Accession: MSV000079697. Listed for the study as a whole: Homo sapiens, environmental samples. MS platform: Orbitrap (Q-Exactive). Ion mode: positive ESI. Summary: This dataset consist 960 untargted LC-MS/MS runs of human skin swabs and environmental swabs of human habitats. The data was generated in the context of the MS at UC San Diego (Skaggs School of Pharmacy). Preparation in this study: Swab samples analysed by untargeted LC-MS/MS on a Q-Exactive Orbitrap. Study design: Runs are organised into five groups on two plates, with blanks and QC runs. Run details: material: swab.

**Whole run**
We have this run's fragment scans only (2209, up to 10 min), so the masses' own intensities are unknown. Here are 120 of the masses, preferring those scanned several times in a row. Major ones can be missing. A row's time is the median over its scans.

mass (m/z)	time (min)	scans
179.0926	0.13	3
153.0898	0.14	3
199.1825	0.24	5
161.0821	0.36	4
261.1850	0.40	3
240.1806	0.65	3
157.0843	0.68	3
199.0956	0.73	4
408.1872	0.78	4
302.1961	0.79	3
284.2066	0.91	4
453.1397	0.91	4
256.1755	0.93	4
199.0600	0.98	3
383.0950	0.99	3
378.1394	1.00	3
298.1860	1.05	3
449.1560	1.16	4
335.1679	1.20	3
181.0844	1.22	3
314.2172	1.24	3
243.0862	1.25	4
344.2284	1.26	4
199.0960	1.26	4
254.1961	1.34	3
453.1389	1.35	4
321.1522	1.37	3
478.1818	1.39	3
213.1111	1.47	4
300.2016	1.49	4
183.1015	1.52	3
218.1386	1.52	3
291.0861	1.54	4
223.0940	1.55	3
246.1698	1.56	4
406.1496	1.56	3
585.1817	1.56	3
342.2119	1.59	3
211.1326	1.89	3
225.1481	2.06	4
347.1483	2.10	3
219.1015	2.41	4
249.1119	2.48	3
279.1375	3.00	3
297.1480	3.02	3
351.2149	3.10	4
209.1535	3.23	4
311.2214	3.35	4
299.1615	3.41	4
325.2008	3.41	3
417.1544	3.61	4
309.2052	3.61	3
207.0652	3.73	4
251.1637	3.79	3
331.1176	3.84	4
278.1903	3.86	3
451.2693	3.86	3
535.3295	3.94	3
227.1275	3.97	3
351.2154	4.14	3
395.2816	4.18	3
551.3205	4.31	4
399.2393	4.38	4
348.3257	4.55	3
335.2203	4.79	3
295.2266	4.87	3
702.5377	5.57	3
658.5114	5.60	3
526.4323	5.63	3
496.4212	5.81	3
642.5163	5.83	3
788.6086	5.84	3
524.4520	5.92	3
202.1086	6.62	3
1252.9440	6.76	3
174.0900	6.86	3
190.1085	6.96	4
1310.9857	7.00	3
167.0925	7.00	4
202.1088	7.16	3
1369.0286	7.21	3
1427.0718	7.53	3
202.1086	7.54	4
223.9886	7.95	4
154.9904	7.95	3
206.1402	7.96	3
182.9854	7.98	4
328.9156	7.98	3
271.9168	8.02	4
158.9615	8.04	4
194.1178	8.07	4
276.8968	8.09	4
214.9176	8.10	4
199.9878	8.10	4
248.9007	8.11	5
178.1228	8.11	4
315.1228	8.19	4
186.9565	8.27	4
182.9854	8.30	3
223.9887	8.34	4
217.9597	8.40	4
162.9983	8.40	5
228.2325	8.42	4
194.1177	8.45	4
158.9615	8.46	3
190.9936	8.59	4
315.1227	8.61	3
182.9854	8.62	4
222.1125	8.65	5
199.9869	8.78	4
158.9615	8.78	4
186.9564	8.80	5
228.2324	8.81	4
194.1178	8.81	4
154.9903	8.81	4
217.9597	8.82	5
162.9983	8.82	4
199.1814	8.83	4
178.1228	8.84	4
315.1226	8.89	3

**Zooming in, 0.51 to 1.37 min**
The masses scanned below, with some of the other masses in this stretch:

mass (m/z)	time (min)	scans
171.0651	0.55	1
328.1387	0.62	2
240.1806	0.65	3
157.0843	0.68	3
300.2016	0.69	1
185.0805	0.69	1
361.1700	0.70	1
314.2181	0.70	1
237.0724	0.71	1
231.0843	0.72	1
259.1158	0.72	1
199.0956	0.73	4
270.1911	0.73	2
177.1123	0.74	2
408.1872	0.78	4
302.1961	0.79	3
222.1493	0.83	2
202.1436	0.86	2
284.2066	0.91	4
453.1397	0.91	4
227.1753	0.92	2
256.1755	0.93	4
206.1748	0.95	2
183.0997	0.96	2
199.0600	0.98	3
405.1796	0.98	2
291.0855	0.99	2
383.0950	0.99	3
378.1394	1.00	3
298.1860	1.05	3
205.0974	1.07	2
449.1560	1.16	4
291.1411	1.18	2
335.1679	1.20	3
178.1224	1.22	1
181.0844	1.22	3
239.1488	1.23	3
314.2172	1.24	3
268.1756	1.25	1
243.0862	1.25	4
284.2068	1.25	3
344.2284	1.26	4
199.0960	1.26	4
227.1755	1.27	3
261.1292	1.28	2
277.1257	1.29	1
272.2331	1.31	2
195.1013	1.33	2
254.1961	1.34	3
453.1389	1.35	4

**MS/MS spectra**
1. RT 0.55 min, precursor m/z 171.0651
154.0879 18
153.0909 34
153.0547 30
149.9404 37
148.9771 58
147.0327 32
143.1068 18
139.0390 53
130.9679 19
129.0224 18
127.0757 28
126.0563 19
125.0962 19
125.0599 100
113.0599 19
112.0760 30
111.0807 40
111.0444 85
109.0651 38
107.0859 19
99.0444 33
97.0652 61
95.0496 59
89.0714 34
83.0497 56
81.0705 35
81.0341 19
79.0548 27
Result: The ion is C8H11O4+. Possibly formed in the source.
Annotated peaks:
  153.0547: C8H9O3+ (H2O lost)
  139.0390: C7H7O3+ (CH4O lost)
  127.0757: C7H11O2+ (CO2 lost)
  125.0599: C7H9O2+ (CH2O2 lost)
  113.0599: C6H9O2+ (C2H2O2 lost)
  111.0444: C6H7O2+ (C2H4O2 lost)
  109.0651: C7H9O+ (CH2O3 lost)
  99.0444: C5H7O2+ (C3H4O2 lost)
  97.0652: C6H9O+ (C2H2O3 lost)
  95.0496: C6H7O+ (C2H4O3 lost)
  83.0497: C5H7O+ (C3H4O3 lost)
  81.0705: C6H9+ (C2H2O4 lost)
  81.0341: C5H5O+ (C3H6O3 lost)
  79.0548: C6H7+ (C2H4O4 lost)

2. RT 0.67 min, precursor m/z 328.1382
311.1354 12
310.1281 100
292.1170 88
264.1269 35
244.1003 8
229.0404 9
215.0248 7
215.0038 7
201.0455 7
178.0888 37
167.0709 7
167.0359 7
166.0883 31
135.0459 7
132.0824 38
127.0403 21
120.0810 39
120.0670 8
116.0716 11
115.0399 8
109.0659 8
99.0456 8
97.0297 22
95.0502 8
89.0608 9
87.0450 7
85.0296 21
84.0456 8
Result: C15H22NO7+; most likely C15H21NO7 as [M+H]+. No structure assigned.
Annotated peaks:
  311.1354: C15H21NO6+•
  310.1281: C15H20NO6+ (H2O lost)
  292.1170: C15H18NO5+ (2 H2O lost)
  167.0709: C9H11O3+
  120.0810: C8H10N+
  115.0399: C5H7O3+
  87.0450: C4H7O2+

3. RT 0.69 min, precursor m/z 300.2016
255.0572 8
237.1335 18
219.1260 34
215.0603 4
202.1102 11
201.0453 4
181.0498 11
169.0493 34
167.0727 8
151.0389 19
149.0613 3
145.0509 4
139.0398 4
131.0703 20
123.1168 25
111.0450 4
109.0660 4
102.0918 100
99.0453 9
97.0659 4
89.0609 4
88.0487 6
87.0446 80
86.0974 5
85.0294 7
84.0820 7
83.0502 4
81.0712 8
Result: The ion is C12H30NO7+. Class: Organooxygen compounds. A better scan would help confirm this.
Annotated peaks:
  237.1335: C10H21O6+
  131.0703: C6H11O3+
  123.1168: C9H15+
  87.0446: C4H7O2+

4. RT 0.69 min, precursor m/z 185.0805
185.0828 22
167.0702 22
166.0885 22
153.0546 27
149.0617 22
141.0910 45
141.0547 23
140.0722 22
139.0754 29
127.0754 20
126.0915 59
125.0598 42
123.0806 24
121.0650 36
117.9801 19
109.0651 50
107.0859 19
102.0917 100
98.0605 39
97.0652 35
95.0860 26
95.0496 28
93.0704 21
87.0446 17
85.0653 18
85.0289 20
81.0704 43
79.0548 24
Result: C9H13O4+; most likely C9H12O4 as [M+H]+. No structure assigned.
Annotated peaks:
  185.0828: precursor
  167.0702: C9H11O3+ (H2O lost)
  153.0546: C8H9O3+ (CH4O lost)
  141.0910: C8H13O2+ (CO2 lost)
  141.0547: C7H9O3+ (C2H4O lost)
  139.0754: C8H11O2+ (CH2O2 lost)
  127.0754: C7H11O2+ (C2H2O2 lost)
  125.0598: C7H9O2+ (C2H4O2 lost)
  121.0650: C8H9O+ (CH2O2 + H2O lost)
  109.0651: C7H9O+ (C2H4O3 lost)
  107.0859: C8H11+ (CH2O4 lost)
  97.0652: C6H9O+ (C3H4O3 lost)
  95.0860: C7H11+ (C2H2O4 lost)
  95.0496: C6H7O+ (C3H6O3 lost)
  93.0704: C7H9+ (C2H4O4 lost)
  87.0446: C4H7O2+ (C5H6O2 lost)
  85.0653: C5H9O+
  85.0289: C4H5O2+
  81.0704: C6H9+
  79.0548: C6H7+

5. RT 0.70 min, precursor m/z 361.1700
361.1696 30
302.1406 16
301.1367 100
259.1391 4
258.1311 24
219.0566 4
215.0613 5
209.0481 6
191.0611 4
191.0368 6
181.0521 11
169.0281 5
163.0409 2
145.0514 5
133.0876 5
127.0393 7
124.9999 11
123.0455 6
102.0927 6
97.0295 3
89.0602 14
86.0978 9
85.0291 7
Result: Low-mass fragments fit 127.0393 C6H7O3+, 89.0602 C4H9O2+, 85.0291 C4H5O2+.

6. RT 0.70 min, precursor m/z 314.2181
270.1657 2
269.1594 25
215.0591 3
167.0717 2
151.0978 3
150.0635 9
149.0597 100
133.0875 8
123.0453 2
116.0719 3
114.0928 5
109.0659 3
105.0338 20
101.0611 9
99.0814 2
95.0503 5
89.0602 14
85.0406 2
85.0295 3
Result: Ion formula probably C13H32NO7+.
Annotated peaks:
  269.1594: C11H25O7+ (C2H7N lost)
  149.0597: C9H9O2+
  105.0338: C7H5O+
  89.0602: C4H9O2+

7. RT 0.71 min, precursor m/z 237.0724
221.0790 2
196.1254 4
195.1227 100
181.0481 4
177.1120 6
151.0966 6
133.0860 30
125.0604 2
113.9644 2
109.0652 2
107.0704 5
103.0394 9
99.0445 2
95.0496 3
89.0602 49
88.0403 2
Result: Low-mass fragments fit 133.0860 C6H13O3+, 107.0704 C4H11O3+, 103.0394 C4H7O3+, 89.0602 C4H9O2+.

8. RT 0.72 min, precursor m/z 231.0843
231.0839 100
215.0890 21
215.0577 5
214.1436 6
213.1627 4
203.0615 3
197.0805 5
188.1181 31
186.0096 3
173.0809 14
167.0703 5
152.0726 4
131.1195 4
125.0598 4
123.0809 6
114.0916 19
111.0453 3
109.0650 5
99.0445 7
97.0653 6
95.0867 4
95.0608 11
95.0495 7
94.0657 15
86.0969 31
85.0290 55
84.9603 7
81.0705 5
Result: Low-mass fragments fit 95.0608 C5H7N2+, 95.0495 C6H7O+, 94.0657 C6H8N+, 81.0705 C6H9+.

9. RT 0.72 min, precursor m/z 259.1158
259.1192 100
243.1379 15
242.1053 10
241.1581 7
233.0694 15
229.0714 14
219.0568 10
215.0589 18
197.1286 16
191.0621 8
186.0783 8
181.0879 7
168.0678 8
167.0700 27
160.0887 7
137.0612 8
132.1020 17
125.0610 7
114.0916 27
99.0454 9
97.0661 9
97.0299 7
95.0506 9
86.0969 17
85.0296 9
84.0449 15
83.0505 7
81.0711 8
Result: Low-mass fragments fit 114.0916 C6H12NO+, 86.0969 C5H12N+, 84.0449 C4H6NO+.

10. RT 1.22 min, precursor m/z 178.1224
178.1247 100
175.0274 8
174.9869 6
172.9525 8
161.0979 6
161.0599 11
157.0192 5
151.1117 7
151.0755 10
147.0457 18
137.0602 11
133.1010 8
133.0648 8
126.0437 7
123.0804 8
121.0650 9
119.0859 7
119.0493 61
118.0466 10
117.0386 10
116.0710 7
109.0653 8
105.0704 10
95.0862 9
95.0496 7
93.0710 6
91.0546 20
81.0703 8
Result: Neutral losses: HCN to 151.1117, CH3NO to 133.1010, C2H7N to 133.0648, C3H9N to 119.0493. Low-mass fragments fit 151.1117 C10H15O+, 133.1010 C10H13+, 121.0650 C8H9O+, 119.0859 C9H11+, 109.0653 C7H9O+, 105.0704 C8H9+, 95.0862 C7H11+, 95.0496 C6H7O+, 91.0546 C7H7+, 81.0703 C6H9+.

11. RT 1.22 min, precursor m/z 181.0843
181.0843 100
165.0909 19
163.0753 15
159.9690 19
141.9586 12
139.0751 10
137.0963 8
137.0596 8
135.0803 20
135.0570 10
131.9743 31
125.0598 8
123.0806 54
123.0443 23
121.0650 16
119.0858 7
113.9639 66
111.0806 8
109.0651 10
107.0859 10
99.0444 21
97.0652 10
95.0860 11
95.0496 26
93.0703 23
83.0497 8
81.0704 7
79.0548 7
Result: Ion formula probably C8H14NaO3+. The call may need more than this one scan.

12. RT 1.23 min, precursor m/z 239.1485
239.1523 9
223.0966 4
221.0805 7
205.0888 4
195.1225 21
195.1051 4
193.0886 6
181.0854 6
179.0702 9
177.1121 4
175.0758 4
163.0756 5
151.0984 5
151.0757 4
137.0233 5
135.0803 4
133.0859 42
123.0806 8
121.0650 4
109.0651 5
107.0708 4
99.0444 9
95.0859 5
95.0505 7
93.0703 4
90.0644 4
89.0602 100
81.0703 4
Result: Tentatively pentaethylene glycol, OCCOCCOCCOCCOCCO or a related isomer (C10H22O6, [M+H]+).
Annotated peaks:
  195.1225: C8H19O5+ (C2H4O lost)
  177.1121: C8H17O4+ (C2H6O2 lost)
  151.0757: C9H11O2+
  133.0859: C6H13O3+
  121.0650: C8H9O+
  109.0651: C7H9O+
  107.0708: C4H11O3+
  99.0444: C5H7O2+
  95.0859: C7H11+
  89.0602: C4H9O2+
  81.0703: C6H9+
Ranked candidates for C10H22O6 [M+H]+:
  pentaethylene glycol, OCCOCCOCCOCCOCCO: 43%
  none of these: 57%

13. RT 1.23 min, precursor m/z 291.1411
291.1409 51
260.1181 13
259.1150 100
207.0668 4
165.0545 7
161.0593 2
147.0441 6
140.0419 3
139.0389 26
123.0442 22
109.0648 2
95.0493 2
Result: Ranked ion formulas (unconfirmed): C11H24NaO7+, score 0.42; C17H23O2S+, score 0.08. Neutral losses: CH4O to 259.1150. Low-mass fragments fit 123.0442 C7H7O2+.

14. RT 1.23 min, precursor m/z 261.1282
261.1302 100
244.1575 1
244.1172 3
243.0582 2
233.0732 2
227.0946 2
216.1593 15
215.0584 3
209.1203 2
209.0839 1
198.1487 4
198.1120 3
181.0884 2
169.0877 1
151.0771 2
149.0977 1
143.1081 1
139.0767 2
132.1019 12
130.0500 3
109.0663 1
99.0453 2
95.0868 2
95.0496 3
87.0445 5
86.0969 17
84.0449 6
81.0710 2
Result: Low-mass fragments fit 132.1019 C6H14NO2+, 130.0500 C5H8NO3+, 95.0496 C6H7O+, 87.0445 C4H7O2+, 86.0969 C5H12N+, 84.0449 C4H6NO+.

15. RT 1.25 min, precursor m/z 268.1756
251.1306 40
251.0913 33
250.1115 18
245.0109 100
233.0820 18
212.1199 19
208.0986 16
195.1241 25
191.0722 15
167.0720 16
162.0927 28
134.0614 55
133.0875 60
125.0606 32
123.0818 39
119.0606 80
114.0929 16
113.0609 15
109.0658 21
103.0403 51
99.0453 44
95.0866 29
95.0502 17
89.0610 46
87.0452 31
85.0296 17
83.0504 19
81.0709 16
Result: Ion formula probably C11H26NO6+. A better scan would help confirm this.

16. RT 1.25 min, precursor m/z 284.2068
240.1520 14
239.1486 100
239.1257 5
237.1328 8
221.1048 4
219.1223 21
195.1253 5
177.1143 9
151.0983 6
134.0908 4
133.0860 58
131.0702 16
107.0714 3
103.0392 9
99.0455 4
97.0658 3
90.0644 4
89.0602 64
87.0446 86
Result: Ion formula probably C12H30NO6+.
Annotated peaks:
  239.1486: C10H23O6+ (C2H7N lost)
  133.0860: C6H13O3+
  131.0702: C6H11O3+
  103.0392: C4H7O3+
  89.0602: C4H9O2+
  87.0446: C4H7O2+
Ranked candidates for C12H26O6 [M+NH4]+:
  3,6,9,12,15-Pentaoxaheptadecan-1-ol, CCOCCOCCOCCOCCOCCO: 18%
  CCOC(COCCOCCOCCO)OCC (in silico): 3%
  none of these: 79%

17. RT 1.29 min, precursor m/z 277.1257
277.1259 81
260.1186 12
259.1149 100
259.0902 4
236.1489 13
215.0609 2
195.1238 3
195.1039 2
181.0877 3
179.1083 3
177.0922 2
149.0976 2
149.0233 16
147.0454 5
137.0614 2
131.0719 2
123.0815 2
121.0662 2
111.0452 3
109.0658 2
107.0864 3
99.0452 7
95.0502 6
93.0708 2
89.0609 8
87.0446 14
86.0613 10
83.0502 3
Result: The ion is C10H22NaO7+. Another ion of the same compound would help confirm this.
Annotated peaks:
  277.1259: precursor
  259.1149: C10H20NaO6+ (H2O lost)
  87.0446: C4H7O2+

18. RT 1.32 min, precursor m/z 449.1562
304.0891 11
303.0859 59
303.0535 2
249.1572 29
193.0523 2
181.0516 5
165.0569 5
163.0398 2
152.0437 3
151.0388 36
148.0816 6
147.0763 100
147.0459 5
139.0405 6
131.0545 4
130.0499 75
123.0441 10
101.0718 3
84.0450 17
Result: C21H25N2O9+; most likely C21H24N2O9 as [M+H]+. No structure assigned.
Annotated peaks:
  303.0859: C16H15O6+
  151.0388: C8H7O3+
  147.0763: C5H11N2O3+
  130.0499: C5H8NO3+
  123.0441: C7H7O2+
  84.0450: C4H6NO+
Ranked candidates for C21H24N2O9 [M+H]+:
  NC(=O)CCC(NCc1c(O)cc(O)c2c1OC(c1ccc(O)c(O)c1)C(O)C2)C(=O)O (in silico): 15%
  none of these: 85%

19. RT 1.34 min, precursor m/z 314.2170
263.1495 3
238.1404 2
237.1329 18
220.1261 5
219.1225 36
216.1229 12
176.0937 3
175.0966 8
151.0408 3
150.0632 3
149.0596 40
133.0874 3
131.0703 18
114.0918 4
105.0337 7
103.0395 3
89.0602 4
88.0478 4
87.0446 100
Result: Ion formula probably C13H32NO7+. Another ion of the same compound would help confirm this.
Annotated peaks:
  237.1329: C10H21O6+
  219.1225: C10H19O5+
  216.1229: C10H18NO4+
  149.0596: C9H9O2+
  131.0703: C6H11O3+
  114.0918: C6H12NO+
  105.0337: C7H5O+
  89.0602: C4H9O2+
  87.0446: C4H7O2+

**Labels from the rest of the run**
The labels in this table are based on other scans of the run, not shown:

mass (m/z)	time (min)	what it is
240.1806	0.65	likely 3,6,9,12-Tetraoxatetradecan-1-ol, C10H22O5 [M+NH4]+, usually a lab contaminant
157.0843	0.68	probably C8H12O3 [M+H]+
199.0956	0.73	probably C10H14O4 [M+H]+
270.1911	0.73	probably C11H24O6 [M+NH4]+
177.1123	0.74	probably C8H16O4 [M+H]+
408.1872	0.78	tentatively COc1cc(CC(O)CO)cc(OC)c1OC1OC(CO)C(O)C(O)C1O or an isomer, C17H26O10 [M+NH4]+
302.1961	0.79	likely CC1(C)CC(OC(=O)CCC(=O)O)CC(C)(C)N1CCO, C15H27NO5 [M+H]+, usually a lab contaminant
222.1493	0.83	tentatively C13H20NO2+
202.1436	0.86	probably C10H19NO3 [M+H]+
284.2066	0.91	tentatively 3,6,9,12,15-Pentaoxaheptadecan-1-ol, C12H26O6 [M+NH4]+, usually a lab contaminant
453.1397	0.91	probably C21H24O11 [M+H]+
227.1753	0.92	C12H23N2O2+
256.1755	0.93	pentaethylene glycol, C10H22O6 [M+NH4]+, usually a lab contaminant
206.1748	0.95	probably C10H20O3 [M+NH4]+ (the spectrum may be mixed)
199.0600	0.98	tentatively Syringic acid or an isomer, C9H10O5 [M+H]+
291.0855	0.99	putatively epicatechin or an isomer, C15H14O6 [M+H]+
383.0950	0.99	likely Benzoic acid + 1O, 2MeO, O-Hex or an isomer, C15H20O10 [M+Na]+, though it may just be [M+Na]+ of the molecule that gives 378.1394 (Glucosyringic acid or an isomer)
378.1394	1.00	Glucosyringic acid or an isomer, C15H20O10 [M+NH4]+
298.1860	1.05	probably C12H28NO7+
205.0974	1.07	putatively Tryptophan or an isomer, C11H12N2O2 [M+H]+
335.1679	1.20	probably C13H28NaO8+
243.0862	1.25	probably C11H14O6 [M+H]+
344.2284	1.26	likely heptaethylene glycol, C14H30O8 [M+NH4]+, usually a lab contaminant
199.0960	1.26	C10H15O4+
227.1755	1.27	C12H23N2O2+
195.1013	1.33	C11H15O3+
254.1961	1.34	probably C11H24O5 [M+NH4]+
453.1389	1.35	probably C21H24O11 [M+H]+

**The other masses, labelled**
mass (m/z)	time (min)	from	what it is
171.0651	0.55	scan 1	C8H11O4+
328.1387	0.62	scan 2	probably C15H21NO7 [M+H]+
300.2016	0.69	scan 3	probably C12H30NO7+
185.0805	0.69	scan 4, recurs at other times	probably C9H12O4 [M+H]+ (perhaps background, or a peak's tail)
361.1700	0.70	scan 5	unassigned
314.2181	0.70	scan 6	tentatively C13H32NO7+
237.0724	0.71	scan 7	unassigned
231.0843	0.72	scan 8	unassigned
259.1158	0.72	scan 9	unassigned
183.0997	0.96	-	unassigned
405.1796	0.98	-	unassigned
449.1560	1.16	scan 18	probably C21H24N2O9 [M+H]+
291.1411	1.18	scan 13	unassigned
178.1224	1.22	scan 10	unassigned
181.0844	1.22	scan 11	tentatively C8H14NaO3+
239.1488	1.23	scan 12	tentatively pentaethylene glycol or an isomer, C10H22O6 [M+H]+, usually a lab contaminant
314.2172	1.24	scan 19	tentatively C13H32NO7+
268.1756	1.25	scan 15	tentatively C11H26NO6+
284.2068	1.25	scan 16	tentatively C12H30NO6+, in a PEG-type series, so probably a contaminant
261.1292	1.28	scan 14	unassigned
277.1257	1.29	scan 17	probably C10H22NaO7+
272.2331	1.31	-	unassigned